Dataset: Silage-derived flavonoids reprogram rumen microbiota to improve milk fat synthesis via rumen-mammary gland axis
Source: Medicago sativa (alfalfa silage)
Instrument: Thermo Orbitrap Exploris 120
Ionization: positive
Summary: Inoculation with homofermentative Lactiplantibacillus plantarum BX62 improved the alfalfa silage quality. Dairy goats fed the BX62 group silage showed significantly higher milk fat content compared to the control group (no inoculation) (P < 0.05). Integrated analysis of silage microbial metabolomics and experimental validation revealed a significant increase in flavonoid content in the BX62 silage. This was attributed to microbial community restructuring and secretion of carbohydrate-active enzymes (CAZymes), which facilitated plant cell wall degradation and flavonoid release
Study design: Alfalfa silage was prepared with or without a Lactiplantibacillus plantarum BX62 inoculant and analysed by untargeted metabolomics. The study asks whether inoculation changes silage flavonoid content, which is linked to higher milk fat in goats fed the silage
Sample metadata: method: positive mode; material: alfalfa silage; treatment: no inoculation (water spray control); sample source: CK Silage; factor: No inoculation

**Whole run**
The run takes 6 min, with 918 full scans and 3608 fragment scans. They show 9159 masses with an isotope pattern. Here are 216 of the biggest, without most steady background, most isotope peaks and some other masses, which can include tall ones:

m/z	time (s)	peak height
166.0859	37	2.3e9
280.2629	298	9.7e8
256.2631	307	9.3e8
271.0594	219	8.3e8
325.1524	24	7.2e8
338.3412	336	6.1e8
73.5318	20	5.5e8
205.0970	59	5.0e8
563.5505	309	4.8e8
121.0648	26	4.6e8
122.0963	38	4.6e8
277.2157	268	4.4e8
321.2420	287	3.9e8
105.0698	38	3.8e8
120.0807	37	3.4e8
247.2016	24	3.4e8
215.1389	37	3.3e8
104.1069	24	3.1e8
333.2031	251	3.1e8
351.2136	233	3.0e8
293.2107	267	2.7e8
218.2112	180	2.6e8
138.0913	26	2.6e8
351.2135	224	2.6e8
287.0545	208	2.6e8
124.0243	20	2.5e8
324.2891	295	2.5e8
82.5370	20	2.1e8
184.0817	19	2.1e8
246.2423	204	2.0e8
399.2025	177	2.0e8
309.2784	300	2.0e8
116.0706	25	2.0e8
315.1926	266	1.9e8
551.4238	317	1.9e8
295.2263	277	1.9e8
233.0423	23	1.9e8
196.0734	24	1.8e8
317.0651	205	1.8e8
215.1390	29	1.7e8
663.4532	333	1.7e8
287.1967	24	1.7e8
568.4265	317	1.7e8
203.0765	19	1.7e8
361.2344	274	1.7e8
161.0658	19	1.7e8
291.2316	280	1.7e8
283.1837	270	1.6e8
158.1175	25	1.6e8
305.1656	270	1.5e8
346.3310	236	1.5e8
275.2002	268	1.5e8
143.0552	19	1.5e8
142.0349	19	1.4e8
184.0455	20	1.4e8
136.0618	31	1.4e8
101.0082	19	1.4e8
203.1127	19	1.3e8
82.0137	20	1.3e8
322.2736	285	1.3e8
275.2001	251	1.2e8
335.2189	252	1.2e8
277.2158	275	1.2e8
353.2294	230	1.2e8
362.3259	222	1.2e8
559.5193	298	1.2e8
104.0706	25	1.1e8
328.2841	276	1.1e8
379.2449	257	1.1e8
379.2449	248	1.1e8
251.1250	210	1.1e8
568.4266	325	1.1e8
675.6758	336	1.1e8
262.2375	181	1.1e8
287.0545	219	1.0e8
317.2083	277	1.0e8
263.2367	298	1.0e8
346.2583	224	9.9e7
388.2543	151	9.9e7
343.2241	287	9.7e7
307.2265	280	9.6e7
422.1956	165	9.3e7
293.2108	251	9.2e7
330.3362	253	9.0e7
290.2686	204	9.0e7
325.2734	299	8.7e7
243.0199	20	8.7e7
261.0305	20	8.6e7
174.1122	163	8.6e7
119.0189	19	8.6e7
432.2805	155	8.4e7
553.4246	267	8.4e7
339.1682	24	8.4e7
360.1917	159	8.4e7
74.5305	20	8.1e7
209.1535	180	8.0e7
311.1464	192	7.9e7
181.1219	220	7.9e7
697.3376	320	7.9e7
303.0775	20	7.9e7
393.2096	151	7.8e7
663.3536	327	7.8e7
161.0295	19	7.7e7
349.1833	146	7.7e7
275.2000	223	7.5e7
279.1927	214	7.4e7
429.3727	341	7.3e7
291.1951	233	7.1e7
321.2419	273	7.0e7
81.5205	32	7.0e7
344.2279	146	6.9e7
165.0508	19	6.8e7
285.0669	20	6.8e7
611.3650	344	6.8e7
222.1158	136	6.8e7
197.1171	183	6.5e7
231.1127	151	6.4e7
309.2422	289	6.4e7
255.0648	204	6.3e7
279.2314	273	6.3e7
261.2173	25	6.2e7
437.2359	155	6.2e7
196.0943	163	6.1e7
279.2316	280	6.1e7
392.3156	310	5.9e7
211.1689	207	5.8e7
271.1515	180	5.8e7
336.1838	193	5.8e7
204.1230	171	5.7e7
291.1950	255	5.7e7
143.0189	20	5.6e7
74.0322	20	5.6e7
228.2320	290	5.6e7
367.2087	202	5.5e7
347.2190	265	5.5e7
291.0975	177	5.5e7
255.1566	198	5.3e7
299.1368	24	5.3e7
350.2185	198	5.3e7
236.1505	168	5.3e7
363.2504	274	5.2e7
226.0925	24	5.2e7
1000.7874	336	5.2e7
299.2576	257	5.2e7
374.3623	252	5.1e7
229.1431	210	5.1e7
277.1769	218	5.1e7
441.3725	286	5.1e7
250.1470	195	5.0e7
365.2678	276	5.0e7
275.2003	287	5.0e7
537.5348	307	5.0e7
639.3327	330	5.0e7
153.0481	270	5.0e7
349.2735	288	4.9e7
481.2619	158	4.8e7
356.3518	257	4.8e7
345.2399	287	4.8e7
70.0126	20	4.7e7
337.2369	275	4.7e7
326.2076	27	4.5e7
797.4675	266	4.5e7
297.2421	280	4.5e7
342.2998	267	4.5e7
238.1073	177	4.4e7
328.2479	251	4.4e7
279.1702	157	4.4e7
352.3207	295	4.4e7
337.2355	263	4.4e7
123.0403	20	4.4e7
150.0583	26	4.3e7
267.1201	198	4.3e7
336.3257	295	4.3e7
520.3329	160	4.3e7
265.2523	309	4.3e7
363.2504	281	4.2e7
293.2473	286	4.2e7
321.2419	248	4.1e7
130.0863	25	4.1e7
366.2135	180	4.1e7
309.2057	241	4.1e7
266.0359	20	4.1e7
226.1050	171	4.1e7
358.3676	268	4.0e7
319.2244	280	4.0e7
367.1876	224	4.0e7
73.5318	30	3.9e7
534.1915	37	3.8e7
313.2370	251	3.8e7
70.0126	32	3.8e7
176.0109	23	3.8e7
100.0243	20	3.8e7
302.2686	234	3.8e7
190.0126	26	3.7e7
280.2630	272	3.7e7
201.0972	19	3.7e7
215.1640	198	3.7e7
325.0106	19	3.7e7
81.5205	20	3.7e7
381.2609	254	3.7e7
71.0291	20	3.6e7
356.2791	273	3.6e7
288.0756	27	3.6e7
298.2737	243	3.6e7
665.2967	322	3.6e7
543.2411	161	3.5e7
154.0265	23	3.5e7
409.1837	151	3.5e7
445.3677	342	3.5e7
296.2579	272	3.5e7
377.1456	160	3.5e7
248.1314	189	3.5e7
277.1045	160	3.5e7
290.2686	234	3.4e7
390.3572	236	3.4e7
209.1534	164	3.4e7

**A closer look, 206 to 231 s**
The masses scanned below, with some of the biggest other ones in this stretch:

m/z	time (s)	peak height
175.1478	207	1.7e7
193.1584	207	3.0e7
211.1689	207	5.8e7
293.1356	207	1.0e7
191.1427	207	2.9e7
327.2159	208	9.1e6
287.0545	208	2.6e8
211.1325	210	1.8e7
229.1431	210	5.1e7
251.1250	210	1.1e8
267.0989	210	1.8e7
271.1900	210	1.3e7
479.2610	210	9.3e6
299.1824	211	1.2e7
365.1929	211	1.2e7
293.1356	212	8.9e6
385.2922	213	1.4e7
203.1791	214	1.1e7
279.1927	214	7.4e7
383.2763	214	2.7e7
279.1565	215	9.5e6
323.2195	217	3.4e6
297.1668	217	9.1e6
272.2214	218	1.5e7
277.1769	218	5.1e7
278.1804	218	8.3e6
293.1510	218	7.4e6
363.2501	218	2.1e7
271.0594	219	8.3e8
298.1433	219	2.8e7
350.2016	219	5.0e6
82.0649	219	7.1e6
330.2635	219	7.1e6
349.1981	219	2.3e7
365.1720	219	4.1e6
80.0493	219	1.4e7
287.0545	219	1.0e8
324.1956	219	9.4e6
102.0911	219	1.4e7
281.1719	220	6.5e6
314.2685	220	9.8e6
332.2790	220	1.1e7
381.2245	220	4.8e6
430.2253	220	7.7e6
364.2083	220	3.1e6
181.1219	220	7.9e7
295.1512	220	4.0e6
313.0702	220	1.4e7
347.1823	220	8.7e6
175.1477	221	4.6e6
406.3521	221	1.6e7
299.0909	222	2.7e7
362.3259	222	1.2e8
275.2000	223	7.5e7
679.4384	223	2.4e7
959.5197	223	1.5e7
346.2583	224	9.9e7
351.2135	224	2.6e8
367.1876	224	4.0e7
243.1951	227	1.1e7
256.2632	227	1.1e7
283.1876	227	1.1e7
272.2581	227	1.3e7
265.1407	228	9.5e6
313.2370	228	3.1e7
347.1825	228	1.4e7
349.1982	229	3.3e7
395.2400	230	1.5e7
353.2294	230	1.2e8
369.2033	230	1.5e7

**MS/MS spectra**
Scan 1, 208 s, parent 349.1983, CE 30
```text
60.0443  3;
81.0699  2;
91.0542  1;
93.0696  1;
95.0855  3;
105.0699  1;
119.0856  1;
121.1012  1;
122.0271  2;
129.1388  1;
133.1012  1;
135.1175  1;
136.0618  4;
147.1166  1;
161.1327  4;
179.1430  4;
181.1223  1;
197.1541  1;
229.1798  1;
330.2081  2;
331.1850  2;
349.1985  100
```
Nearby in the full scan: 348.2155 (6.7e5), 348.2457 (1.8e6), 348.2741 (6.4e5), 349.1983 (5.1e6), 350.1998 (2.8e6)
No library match. Formula: undetermined. Low-mass fragments fit 161.1327 C12H17+, 147.1166 C11H15+, 136.0618 C5H6N5+, 135.1175 C10H15+, 133.1012 C10H13+, 129.1388 C7H17N2+, 121.1012 C9H13+, 119.0856 C9H11+, 105.0699 C8H9+, 95.0855 C7H11+, 93.0696 C7H9+, 91.0542 C7H7+, 81.0699 C6H9+, 60.0443 C2H6NO+.

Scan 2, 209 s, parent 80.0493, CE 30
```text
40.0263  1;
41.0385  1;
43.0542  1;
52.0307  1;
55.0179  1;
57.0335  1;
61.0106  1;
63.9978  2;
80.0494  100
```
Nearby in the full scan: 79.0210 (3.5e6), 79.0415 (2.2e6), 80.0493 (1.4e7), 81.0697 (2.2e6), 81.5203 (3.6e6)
Ion formula probably C5H6N+.

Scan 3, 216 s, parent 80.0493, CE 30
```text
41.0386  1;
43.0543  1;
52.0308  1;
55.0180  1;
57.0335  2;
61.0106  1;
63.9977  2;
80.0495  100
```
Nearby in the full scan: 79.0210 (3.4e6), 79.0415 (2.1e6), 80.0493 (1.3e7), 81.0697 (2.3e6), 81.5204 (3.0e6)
Ion formula probably C5H6N+.

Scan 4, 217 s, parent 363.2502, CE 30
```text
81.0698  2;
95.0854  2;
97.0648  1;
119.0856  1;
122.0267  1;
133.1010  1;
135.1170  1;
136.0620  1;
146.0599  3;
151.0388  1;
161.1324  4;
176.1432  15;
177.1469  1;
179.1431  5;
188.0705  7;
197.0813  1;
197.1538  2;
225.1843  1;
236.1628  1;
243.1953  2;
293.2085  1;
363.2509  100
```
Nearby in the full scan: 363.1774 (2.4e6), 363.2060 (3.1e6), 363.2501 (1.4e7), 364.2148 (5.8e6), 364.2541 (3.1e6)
Ion formula probably C20H36NaO4+. This ion alone may not settle the call.

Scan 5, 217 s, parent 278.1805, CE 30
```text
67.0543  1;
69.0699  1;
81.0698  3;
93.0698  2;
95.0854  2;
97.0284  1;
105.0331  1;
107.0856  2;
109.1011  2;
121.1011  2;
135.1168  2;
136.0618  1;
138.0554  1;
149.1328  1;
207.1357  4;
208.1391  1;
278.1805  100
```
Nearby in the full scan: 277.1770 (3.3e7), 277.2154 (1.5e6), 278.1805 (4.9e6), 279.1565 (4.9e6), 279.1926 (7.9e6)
Ion formula probably C15H26NaO3+. What was isolated is the M+1 isotope of that ion.

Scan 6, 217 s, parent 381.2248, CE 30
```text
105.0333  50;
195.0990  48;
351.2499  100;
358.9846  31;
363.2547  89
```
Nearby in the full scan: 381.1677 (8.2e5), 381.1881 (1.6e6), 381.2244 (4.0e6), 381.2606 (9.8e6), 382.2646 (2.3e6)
Ion formula probably C19H34NaO6+. This ion alone may not settle the call. The spectrum may be mixed.

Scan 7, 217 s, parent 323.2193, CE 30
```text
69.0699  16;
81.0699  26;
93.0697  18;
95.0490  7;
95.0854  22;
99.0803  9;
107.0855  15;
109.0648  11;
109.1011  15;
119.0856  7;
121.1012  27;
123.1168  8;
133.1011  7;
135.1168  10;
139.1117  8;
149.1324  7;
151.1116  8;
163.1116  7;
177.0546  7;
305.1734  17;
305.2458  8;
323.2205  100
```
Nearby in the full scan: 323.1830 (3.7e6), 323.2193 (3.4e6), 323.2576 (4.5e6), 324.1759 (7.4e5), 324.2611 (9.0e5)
Ion formula probably C17H32NaO4+. This spectrum alone may not be enough to confirm it. The spectrum may be mixed.
Fragment ions: 69.0699 C5H9+; 81.0699 C6H9+; 93.0697 C7H9+; 95.0490 C6H7O+; 95.0854 C7H11+; 99.0803 C6H11O+; 107.0855 C8H11+; 109.0648 C7H9O+; 109.1011 C8H13+; 119.0856 C9H11+; 121.1012 C9H13+; 123.1168 C9H15+; 133.1011 C10H13+; 135.1168 C10H15+; 139.1117 C9H15O+ (C8H17NaO3 lost); 149.1324 C11H17+; 151.1116 C10H15O+; 163.1116 C11H15O+; 323.2205 C17H32NaO4+ precursor

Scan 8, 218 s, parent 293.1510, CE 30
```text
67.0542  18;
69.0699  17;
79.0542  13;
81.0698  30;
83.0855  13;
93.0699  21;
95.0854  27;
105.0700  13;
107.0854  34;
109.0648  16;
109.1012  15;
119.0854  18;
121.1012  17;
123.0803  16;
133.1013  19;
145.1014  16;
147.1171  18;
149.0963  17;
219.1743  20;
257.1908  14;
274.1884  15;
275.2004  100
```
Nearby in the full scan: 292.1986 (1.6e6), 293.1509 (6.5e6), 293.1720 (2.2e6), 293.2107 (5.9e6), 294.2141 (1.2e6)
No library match. Formula: undetermined. Low-mass fragments fit 149.0963 C10H13O+, 147.1171 C11H15+, 145.1014 C11H13+, 133.1013 C10H13+, 123.0803 C8H11O+, 121.1012 C9H13+, 119.0854 C9H11+, 109.1012 C8H13+, 109.0648 C7H9O+, 107.0854 C8H11+, 105.0700 C8H9+, 95.0854 C7H11+, 93.0699 C7H9+, 83.0855 C6H11+, 81.0698 C6H9+, 79.0542 C6H7+, 69.0699 C5H9+, 67.0542 C5H7+. The spectrum may be mixed.

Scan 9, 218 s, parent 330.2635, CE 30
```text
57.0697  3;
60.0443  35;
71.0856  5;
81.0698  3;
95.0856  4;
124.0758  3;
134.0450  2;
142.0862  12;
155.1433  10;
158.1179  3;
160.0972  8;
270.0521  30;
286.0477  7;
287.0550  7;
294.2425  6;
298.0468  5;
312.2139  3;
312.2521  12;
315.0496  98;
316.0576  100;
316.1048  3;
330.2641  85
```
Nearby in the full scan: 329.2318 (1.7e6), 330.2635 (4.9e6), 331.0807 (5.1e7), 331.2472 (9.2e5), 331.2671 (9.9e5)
Ion formula probably C18H36NO4+. Much of the strong signal is not assigned to this ion.

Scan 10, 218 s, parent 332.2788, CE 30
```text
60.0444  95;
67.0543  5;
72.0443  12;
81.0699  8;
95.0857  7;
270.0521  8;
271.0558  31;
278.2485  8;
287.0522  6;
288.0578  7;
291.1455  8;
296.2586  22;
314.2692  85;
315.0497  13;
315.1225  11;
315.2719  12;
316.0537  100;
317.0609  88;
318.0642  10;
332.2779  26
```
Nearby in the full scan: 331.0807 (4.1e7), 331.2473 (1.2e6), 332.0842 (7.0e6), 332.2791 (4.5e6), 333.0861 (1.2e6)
Likely formula C18H37NO4 ([M+H]+, ion C18H38NO4+). The spectrum may be mixed.

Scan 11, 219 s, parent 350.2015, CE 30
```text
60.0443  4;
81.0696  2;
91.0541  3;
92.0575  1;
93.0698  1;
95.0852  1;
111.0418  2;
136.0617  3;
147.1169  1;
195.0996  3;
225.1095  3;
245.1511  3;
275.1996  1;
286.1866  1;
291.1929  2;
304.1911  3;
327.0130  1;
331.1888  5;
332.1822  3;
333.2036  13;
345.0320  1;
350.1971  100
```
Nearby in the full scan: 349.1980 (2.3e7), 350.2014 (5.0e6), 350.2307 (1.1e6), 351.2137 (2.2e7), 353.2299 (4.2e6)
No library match. Formula: undetermined. Low-mass fragments fit 147.1169 C11H15+, 136.0617 C5H6N5+, 95.0852 C7H11+, 93.0698 C7H9+, 91.0541 C7H7+, 81.0696 C6H9+, 60.0443 C2H6NO+.

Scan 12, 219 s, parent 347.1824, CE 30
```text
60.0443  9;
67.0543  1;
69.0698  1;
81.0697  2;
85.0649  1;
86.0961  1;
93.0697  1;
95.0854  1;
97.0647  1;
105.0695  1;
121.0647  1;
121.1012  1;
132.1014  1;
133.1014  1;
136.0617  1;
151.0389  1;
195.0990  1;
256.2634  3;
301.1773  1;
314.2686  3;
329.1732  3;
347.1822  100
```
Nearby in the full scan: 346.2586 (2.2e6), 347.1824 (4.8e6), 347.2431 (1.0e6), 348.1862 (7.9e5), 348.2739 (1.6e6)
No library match. Formula: undetermined. Losses from the precursor: H2O to 329.1732, CH2O2 to 301.1773. Low-mass fragments fit 136.0617 C5H6N5+, 133.1014 C10H13+, 121.1012 C9H13+, 121.0647 C8H9O+, 105.0695 C8H9+, 97.0647 C6H9O+, 95.0854 C7H11+, 93.0697 C7H9+, 86.0961 C5H12N+, 85.0649 C5H9O+, 81.0697 C6H9+, 69.0698 C5H9+, 67.0543 C5H7+, 60.0443 C2H6NO+.

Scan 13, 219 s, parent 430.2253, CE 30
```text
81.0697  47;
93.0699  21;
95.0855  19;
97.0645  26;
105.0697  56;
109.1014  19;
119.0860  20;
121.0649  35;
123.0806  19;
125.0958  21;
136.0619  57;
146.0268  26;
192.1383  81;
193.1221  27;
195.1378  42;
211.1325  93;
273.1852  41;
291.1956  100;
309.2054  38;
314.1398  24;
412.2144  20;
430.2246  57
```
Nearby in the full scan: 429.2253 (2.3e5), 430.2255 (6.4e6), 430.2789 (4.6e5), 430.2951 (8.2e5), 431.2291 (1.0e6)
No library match. Tentative formulas, best first: C21H36NO6S+, score 0.78. Assuming C21H36NO6S+: assigned product ions: 412.2144 C21H34NO5S+, 309.2054 C18H29O4+, 291.1956 C18H27O3+, 273.1852 C18H25O2+, 211.1325 C12H19O3+, 195.1378 C12H19O2+, 193.1221 C12H17O2+, 192.1383 C12H18NO+, 146.0268 C5H8NO2S+, 125.0958 C8H13O+, 123.0806 C8H11O+, 121.0649 C8H9O+, 119.0860 C9H11+, 109.1014 C8H13+, 105.0697 C8H9+, 97.0645 C6H9O+, 95.0855 C7H11+, 93.0699 C7H9+, 81.0697 C6H9+. Losses from the precursor: H2O to 412.2144.

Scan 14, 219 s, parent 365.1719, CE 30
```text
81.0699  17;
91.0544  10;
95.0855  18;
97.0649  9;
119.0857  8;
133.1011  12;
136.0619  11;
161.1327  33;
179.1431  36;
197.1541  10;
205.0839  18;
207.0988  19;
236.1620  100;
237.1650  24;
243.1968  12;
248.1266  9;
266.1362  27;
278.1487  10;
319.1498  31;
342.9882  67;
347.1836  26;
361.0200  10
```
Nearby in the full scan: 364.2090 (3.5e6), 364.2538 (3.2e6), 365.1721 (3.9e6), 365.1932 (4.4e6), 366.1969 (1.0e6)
The ion is C18H30KO5+. This ion alone may not settle the call. The spectrum may be mixed.

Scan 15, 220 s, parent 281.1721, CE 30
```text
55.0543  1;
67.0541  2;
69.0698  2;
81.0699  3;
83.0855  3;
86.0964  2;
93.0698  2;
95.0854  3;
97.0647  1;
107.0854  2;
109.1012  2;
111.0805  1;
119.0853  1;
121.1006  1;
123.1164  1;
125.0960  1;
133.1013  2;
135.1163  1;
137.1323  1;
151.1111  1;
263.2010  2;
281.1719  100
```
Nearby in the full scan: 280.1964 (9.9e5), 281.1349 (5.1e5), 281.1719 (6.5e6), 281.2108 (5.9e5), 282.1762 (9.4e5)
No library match. Formula: undetermined. Low-mass fragments fit 137.1323 C10H17+, 125.0960 C8H13O+, 123.1164 C9H15+, 111.0805 C7H11O+, 109.1012 C8H13+, 97.0647 C6H9O+, 95.0854 C7H11+, 86.0964 C5H12N+, 83.0855 C6H11+, 81.0699 C6H9+, 69.0698 C5H9+, 67.0541 C5H7+, 55.0543 C4H7+.

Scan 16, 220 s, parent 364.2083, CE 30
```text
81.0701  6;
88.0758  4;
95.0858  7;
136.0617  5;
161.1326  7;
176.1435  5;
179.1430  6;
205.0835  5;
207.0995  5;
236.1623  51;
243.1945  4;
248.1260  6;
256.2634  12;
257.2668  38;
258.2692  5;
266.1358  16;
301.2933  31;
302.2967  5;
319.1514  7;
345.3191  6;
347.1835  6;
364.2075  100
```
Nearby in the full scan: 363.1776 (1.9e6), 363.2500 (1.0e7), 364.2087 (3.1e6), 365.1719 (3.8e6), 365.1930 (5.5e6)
Ion formula probably C18H31NNaO5+. This ion alone may not settle the call.
Fragment ions: 81.0701 C6H9+; 88.0758 C4H10NO+; 95.0858 C7H11+; 161.1326 C12H17+; 176.1435 C12H18N+ (C6H13NaO5 lost); 179.1430 C12H19O+ (C6H12NNaO4 lost); 205.0835 C10H14NaO3+ (C8H17NO2 lost); 207.0995 C10H16NaO3+ (C8H15NO2 lost); 236.1623 C12H23NNaO2+ (C6H8O3 lost); 243.1945 C14H27O3+ (C4H4NNaO2 lost); 248.1260 C12H19NNaO3+ (C6H12O2 lost); 266.1358 C12H21NNaO4+ (C6H10O lost); 319.1514 C16H24NaO5+ (C2H7N lost); 347.1835 C18H28NaO5+ (NH3 lost); 364.2075 C18H31NNaO5+ precursor

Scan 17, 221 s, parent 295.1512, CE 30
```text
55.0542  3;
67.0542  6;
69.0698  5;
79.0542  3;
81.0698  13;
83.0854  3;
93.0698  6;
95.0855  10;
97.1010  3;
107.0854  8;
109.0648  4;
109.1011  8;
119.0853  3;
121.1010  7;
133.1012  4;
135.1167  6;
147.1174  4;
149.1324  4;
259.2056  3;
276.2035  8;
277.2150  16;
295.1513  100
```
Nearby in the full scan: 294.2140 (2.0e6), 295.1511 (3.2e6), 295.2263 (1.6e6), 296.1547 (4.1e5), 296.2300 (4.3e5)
Ion formula probably C14H24NaO5+.
Fragment ions: 55.0542 C4H7+; 67.0542 C5H7+; 69.0698 C5H9+; 79.0542 C6H7+; 81.0698 C6H9+; 83.0854 C6H11+; 93.0698 C7H9+; 95.0855 C7H11+; 97.1010 C7H13+ (C7H11NaO5 lost); 107.0854 C8H11+ (C6H13NaO5 lost); 109.0648 C7H9O+ (C7H15NaO4 lost); 109.1011 C8H13+ (C6H11NaO5 lost); 119.0853 C9H11+; 121.1010 C9H13+ (C5H11NaO5 lost); 133.1012 C10H13+; 135.1167 C10H15+ (C4H9NaO5 lost); 147.1174 C11H15+; 149.1324 C11H17+ (C3H7NaO5 lost); 295.1513 C14H24NaO5+ precursor

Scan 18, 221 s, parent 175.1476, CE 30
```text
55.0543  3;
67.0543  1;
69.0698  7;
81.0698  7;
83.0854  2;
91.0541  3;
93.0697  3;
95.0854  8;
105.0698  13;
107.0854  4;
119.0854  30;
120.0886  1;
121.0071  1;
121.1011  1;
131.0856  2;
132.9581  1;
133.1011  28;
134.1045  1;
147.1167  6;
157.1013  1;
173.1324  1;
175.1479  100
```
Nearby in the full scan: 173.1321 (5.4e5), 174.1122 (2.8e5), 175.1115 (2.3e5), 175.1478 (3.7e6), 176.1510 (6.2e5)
The ion is C13H19+.
Fragment ions: 55.0543 C4H7+ (C9H12 lost); 69.0698 C5H9+ (C8H10 lost); 81.0698 C6H9+ (C7H10 lost); 83.0854 C6H11+ (C7H8 lost); 91.0541 C7H7+ (C6H12 lost); 93.0697 C7H9+ (C6H10 lost); 95.0854 C7H11+ (C6H8 lost); 105.0698 C8H9+ (C5H10 lost); 107.0854 C8H11+ (C5H8 lost); 119.0854 C9H11+ (C4H8 lost); 131.0856 C10H11+ (C3H8 lost); 133.1011 C10H13+ (C3H6 lost); 147.1167 C11H15+ (C2H4 lost); 175.1479 C13H19+ precursor
Ranked candidates for C13H20O [M+H-H2O]+: 2,5,5-trimethyl-1,3,6,7-tetrahydronaphthalen-2-ol, CC1(O)CC=C2C(=CCCC2(C)C)C1: 0.12; CC1=CC2=CC(O)CC(C)(C)C2CC1 (in silico): 0.03; something else: 0.85

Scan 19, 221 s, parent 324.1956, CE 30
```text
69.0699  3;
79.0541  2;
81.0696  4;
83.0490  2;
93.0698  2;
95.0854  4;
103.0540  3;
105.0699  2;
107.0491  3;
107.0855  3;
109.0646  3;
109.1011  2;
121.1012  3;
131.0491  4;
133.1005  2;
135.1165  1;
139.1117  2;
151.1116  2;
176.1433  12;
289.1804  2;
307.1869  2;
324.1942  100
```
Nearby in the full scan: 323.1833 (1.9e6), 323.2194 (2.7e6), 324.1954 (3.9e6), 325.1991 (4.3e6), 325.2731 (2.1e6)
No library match. Formula: undetermined. Low-mass fragments fit 151.1116 C10H15O+, 139.1117 C9H15O+, 135.1165 C10H15+, 133.1005 C10H13+, 121.1012 C9H13+, 109.1011 C8H13+, 109.0646 C7H9O+, 107.0855 C8H11+, 107.0491 C7H7O+, 105.0699 C8H9+, 103.0540 C8H7+, 95.0854 C7H11+, 93.0698 C7H9+, 83.0490 C5H7O+, 81.0696 C6H9+, 79.0541 C6H7+, 69.0699 C5H9+.

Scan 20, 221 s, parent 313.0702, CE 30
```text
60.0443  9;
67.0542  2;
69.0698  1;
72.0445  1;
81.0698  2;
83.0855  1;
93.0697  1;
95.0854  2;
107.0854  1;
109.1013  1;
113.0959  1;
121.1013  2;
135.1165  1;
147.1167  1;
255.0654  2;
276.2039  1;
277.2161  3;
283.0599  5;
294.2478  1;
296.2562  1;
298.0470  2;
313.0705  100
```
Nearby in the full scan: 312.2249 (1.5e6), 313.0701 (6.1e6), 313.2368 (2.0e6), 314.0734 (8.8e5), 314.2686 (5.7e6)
Likely formula C17H12O6 ([M+H]+, ion C17H13O6+).

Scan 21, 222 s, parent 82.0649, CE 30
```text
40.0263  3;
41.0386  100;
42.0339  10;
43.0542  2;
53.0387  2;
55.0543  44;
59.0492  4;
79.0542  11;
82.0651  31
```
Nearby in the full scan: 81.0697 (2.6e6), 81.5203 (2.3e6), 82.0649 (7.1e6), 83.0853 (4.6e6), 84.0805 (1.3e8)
The ion is C5H8N+.
Fragment ions: 41.0386 C3H5+ (C2H3N lost); 42.0339 C2H4N+ (C3H4 lost); 55.0543 C4H7+ (HCN lost); 82.0651 C5H8N+ precursor

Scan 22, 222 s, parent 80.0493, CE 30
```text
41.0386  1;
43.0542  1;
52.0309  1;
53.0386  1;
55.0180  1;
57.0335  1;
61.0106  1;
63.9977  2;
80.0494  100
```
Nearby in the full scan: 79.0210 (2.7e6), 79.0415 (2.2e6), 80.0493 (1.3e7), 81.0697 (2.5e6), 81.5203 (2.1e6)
Ion formula probably C5H6N+.

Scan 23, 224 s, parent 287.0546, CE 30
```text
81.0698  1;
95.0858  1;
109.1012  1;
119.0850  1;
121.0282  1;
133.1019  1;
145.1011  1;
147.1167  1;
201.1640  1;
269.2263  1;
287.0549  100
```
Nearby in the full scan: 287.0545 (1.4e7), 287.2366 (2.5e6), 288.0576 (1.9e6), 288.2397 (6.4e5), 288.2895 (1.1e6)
Ion formula probably C15H11O6+. This ion alone may not settle the call.

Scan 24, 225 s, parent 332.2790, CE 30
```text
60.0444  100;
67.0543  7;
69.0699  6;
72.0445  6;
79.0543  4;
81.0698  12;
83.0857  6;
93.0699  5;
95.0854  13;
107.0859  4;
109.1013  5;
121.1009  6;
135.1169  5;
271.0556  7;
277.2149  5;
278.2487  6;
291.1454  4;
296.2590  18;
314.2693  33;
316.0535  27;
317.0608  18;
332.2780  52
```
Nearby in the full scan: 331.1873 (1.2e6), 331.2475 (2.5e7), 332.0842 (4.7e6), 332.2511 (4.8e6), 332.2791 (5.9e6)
Likely formula C18H37NO4 ([M+H]+, ion C18H38NO4+).
Fragment ions: 60.0444 C2H6NO+; 67.0543 C5H7+; 69.0699 C5H9+; 72.0445 C3H6NO+; 79.0543 C6H7+; 81.0698 C6H9+; 83.0857 C6H11+; 93.0699 C7H9+; 95.0854 C7H11+; 107.0859 C8H11+; 109.1013 C8H13+; 121.1009 C9H13+; 135.1169 C10H15+; 278.2487 C18H32NO+ (3 H2O lost); 296.2590 C18H34NO2+ (2 H2O lost); 314.2693 C18H36NO3+ (H2O lost); 332.2780 C18H38NO4+ precursor
Ranked candidates for C18H37NO4 [M+H]+: OCC(O)CCCCCCCCCCC1CCC(O)C(CO)N1: 0.14; something else: 0.86

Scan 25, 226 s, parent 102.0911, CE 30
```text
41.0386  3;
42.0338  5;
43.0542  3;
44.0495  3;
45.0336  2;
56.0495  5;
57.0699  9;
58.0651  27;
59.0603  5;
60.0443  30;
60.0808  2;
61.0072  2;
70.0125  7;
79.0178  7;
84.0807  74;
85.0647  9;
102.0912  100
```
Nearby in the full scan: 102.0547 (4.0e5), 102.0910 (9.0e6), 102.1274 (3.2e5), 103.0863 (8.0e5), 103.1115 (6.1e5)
The ion is C5H12NO+.
Fragment ions: 41.0386 C3H5+ (C2H7NO lost); 42.0338 C2H4N+ (C3H8O lost); 56.0495 C3H6N+ (C2H6O lost); 57.0699 C4H9+ (CH3NO lost); 58.0651 C3H8N+ (C2H4O lost); 60.0443 C2H6NO+ (C3H6 lost); 84.0807 C5H10N+ (H2O lost); 85.0647 C5H9O+ (NH3 lost); 102.0912 C5H12NO+ precursor

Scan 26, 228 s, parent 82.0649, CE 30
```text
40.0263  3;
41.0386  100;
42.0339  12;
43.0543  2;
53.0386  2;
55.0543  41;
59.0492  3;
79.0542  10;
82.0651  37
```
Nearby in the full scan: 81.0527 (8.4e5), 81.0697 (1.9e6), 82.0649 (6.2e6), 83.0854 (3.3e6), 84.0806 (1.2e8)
The ion is C5H8N+.
Fragment ions: 41.0386 C3H5+ (C2H3N lost); 42.0339 C2H4N+ (C3H4 lost); 55.0543 C4H7+ (HCN lost); 82.0651 C5H8N+ precursor

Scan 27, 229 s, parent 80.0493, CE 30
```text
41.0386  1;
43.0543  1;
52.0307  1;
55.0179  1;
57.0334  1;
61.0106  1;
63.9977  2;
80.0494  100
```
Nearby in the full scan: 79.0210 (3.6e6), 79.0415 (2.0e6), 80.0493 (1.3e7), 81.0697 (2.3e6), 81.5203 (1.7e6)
Ion formula probably C5H6N+.

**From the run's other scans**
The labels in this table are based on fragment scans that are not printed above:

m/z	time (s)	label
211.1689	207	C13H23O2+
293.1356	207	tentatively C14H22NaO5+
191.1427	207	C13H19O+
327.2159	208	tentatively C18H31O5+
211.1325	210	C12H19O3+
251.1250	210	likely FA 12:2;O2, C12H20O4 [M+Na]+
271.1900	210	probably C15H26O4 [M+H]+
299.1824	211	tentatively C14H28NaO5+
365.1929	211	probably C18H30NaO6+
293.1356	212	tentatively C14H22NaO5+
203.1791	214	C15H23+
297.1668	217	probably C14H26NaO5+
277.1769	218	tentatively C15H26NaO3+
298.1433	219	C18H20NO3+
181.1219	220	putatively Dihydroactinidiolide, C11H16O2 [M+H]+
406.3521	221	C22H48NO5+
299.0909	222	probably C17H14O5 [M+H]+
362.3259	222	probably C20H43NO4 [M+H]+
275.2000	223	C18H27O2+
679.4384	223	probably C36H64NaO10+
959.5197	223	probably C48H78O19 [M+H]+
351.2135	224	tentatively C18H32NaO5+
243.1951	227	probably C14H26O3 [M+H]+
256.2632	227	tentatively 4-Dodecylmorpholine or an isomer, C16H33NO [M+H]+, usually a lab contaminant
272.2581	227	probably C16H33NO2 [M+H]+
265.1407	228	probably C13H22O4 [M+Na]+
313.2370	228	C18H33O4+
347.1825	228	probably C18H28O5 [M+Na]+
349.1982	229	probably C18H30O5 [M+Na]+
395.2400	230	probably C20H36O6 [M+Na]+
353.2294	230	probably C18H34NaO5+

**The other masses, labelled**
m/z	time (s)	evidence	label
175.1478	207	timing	probably [M+H-2H2O]+ of the molecule that gives 211.1689 (C13H22O2)
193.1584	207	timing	probably [M+H-H2O]+ of the molecule that gives 211.1689 (C13H22O2)
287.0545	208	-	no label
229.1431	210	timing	probably [M+H]+ of the molecule that gives 251.1250 (likely FA 12:2;O2)
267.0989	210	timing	probably [M+K]+ of the molecule that gives 251.1250 (likely FA 12:2;O2)
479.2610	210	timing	probably [2M+Na]+ of the molecule that gives 251.1250 (likely FA 12:2;O2)
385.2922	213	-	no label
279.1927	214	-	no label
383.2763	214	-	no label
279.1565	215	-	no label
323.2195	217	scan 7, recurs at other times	tentatively C17H32NaO4+ (the spectrum may be mixed) (perhaps background, or a peak's tail)
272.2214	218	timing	probably [M+NH4]+ of the molecule that gives 277.1769 (tentatively C15H26O3)
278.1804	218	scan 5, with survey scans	probably an isotope peak of 277.1769
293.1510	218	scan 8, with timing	probably [M+K]+ of the molecule that gives 277.1769 (tentatively C15H26O3)
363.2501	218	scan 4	tentatively C20H36NaO4+
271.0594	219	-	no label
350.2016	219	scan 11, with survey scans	probably an isotope peak of 349.1981
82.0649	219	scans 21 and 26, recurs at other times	C5H8N+ (perhaps background, or a peak's tail)
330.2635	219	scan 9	tentatively C18H36NO4+ (the spectrum may be mixed)
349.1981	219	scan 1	no label
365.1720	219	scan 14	probably C18H30KO5+ (the spectrum may be mixed)
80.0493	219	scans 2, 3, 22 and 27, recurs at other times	tentatively C5H6N+ (perhaps background, or a peak's tail)
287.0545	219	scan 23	tentatively C15H11O6+
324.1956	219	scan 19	no label
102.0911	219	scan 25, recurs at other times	C5H12NO+ (perhaps background, or a peak's tail)
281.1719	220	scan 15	no label
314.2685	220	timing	probably [M+H-H2O]+ of the molecule that gives 332.2790 (C18H37NO4)
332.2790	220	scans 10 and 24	probably C18H37NO4 [M+H]+ (the spectrum may be mixed)
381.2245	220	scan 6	tentatively C19H34NaO6+ (the spectrum may be mixed)
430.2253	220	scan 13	no label
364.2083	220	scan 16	tentatively C18H31NNaO5+
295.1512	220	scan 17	tentatively C14H24NaO5+
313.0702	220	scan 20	probably C17H12O6 [M+H]+
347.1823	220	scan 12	no label
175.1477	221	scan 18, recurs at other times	C13H19+ (perhaps background, or a peak's tail)
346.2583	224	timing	probably [M+NH4]+ of the molecule that gives 351.2135 (tentatively C18H32O5)
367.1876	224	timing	probably [M+K]+ of the molecule that gives 351.2135 (tentatively C18H32O5)
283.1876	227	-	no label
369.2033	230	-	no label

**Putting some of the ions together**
- At 207 s, 3 masses probably come from one molecule, C13H22O2: 211.1689 [M+H]+, 193.1584 [M+H-H2O]+ and 175.1478 [M+H-2H2O]+.
- At 210 s, 4 masses probably come from one molecule, likely FA 12:2;O2 (C12H20O4): 251.1250 [M+Na]+, 229.1431 [M+H]+, 267.0989 [M+K]+ and 479.2610 [2M+Na]+.
- At 218 s, 3 masses probably come from one molecule, C15H26O3: 277.1769 [M+Na]+, 272.2214 [M+NH4]+ and 293.1510 [M+K]+.
- At 220 s, 2 masses probably come from one molecule, C18H37NO4: 332.2790 [M+H]+ and 314.2685 [M+H-H2O]+.
- At 224 s, 3 masses probably come from one molecule, C18H32O5: 351.2135 [M+Na]+, 346.2583 [M+NH4]+ and 367.1876 [M+K]+.